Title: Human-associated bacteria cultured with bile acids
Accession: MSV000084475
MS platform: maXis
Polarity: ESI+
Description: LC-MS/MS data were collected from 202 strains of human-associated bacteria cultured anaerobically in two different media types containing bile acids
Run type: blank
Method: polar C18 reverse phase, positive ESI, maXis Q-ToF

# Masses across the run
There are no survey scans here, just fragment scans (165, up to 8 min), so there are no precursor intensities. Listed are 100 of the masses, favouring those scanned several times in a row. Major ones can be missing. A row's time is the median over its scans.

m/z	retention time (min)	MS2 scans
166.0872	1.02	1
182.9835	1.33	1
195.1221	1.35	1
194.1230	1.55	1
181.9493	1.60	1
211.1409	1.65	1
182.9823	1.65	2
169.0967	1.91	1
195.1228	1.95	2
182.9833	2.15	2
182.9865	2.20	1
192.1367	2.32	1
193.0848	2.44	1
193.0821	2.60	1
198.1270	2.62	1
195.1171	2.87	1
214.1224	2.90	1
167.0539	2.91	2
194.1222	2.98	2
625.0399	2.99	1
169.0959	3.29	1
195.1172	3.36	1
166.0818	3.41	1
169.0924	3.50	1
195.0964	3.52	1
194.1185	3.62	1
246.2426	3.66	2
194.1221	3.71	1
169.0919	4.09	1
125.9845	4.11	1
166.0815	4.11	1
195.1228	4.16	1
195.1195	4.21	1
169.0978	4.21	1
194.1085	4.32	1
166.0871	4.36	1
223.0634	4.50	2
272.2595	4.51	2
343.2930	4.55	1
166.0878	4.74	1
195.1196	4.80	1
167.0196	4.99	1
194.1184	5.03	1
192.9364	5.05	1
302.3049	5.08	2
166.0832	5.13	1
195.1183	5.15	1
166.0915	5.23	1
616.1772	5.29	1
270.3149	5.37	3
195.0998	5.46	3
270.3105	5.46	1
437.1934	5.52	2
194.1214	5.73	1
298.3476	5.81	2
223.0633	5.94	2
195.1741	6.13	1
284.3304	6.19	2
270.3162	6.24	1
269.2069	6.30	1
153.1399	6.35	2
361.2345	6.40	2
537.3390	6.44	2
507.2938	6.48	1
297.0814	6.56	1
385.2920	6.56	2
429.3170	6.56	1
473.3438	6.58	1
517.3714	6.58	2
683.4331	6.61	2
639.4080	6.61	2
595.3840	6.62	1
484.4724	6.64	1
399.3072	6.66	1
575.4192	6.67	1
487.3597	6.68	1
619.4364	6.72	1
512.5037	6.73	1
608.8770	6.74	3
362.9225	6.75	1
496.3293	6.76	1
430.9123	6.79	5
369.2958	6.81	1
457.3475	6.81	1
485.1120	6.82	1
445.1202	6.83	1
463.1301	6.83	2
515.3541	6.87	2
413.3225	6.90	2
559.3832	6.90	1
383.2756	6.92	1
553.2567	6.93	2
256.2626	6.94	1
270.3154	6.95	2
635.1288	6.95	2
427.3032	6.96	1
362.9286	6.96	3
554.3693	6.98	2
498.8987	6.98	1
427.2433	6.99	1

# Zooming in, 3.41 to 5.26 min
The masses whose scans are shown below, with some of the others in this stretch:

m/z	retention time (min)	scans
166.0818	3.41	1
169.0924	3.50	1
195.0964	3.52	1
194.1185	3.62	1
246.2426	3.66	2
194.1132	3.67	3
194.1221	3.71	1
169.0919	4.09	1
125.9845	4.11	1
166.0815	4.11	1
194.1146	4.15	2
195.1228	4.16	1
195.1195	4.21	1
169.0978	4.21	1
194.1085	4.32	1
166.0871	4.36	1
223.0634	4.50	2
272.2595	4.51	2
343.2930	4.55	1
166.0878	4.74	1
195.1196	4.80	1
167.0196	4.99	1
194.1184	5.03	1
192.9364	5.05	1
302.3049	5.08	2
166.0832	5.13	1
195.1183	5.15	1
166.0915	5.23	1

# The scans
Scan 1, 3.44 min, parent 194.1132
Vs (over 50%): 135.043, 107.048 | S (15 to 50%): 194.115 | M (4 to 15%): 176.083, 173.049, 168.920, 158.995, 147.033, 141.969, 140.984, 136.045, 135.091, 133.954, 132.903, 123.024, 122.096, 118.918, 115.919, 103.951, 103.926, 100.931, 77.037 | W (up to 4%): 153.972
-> Formula: undetermined. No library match.

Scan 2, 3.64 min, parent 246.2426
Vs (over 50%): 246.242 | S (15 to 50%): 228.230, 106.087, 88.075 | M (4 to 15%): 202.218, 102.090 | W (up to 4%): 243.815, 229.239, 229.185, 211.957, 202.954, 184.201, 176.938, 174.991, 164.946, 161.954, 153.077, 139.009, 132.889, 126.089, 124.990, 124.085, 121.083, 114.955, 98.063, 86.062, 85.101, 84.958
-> The ion is C14H32NO2+. A better scan would help confirm this.

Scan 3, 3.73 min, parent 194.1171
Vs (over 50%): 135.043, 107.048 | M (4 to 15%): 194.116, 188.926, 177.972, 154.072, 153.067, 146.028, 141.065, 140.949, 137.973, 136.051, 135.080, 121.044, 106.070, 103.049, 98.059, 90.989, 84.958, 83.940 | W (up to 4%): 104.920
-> Best ion formula, uncertain: C11H16NO2+. A better scan would help confirm this.

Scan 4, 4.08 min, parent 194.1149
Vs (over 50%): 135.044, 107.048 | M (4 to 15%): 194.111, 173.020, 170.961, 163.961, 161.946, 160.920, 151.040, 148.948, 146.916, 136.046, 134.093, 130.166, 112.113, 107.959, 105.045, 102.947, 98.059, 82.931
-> By mass alone: 112.113 C7H14N+. Formula: undetermined. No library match.

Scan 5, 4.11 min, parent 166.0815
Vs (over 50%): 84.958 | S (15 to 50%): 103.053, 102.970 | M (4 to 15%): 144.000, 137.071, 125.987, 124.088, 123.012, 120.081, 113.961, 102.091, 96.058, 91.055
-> By mass alone: 91.055 C7H7+. Formula: undetermined. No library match.

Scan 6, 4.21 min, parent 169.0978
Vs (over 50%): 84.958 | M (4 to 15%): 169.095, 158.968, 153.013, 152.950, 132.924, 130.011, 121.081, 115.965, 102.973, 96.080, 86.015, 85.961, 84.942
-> Best ion formula, uncertain: C8H13N2O2+. A better scan would help confirm this. Some main peaks are unassigned, so the spectrum may be mixed.

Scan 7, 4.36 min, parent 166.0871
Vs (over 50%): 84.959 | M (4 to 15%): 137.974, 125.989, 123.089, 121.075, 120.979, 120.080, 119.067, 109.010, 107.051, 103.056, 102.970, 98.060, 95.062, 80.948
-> The ion is C9H12NO2+. Some main peaks are unassigned, so the spectrum may be mixed.

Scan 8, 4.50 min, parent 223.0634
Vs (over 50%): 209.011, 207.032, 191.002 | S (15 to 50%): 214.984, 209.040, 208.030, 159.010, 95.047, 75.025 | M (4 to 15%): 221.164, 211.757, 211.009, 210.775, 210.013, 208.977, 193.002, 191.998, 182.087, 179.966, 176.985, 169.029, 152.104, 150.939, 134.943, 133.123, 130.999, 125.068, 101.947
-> Best ion formula, uncertain: C9H19S3+. A better scan would help confirm this. Some main peaks are unassigned, so the spectrum may be mixed.

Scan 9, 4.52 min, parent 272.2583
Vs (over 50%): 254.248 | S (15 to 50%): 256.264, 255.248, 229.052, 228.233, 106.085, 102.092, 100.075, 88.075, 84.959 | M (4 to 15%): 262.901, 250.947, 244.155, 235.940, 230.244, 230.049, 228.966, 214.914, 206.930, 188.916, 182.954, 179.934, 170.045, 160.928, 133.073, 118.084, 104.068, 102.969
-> Ion C16H34NO2+, likely [M+H]+ of C16H33NO2; structure open.

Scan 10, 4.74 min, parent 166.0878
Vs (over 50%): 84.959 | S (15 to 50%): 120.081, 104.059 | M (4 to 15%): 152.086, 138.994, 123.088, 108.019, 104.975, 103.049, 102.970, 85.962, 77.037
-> By mass alone: 120.081 C8H10N+. Commonly read as 120.081 (phenylalanine immonium), though other structures fit. Formula: undetermined. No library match.

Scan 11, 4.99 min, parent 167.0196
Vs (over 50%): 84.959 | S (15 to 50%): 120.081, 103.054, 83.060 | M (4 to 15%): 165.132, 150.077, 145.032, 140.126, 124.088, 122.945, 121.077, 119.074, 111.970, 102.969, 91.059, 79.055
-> Likely inorganic or metal-containing ion. A better scan would help confirm this. Confidence 0.70.

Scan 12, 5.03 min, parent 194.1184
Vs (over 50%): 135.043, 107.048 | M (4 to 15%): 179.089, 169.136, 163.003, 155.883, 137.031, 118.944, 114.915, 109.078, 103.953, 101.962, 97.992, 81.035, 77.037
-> The ion is C11H16NO2+. A better scan would help confirm this. Confidence 0.98.
Peak formulas, by exact mass:
- 135.043 C8H7O2+
- 107.048 C7H7O+

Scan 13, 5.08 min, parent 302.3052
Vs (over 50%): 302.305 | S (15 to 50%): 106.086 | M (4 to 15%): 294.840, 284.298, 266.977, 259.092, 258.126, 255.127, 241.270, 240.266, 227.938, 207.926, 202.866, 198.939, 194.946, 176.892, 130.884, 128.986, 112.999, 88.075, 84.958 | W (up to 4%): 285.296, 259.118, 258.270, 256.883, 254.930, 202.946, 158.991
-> The ion is C18H40NO2+.

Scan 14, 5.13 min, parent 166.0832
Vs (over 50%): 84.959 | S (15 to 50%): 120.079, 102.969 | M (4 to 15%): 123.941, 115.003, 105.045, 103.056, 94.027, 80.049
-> Neutral losses: CH2O2 to 120.079. By mass alone: 105.045 C6H5N2+. Formula: undetermined. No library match.

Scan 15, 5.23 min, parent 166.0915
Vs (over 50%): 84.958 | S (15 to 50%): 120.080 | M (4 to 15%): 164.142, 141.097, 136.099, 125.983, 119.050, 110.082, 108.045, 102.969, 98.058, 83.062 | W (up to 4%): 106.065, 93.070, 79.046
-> Formula: undetermined. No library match.

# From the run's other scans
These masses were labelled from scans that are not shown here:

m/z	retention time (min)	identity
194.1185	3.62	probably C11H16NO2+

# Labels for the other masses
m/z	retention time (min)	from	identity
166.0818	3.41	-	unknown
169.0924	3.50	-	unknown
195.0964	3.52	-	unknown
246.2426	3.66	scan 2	probably C14H32NO2+
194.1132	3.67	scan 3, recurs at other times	tentatively C11H16NO2+ (perhaps background, or a peak's tail)
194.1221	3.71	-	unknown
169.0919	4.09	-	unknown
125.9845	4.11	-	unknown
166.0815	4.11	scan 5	unknown
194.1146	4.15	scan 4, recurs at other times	unknown (perhaps background, or a peak's tail)
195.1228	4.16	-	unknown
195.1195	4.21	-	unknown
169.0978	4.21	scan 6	tentatively C8H13N2O2+ (the spectrum may be mixed)
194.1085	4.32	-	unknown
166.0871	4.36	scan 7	probably C9H12NO2+ (the spectrum may be mixed)
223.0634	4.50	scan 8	tentatively C9H19S3+ (the spectrum may be mixed)
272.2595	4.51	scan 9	probably C16H33NO2 [M+H]+
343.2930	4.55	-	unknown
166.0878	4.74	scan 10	unknown
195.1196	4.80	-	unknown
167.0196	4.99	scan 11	probably an inorganic or metal-containing ion
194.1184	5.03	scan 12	probably C11H16NO2+
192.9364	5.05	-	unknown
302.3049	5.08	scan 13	probably C18H40NO2+
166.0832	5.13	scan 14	unknown
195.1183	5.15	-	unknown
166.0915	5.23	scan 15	unknown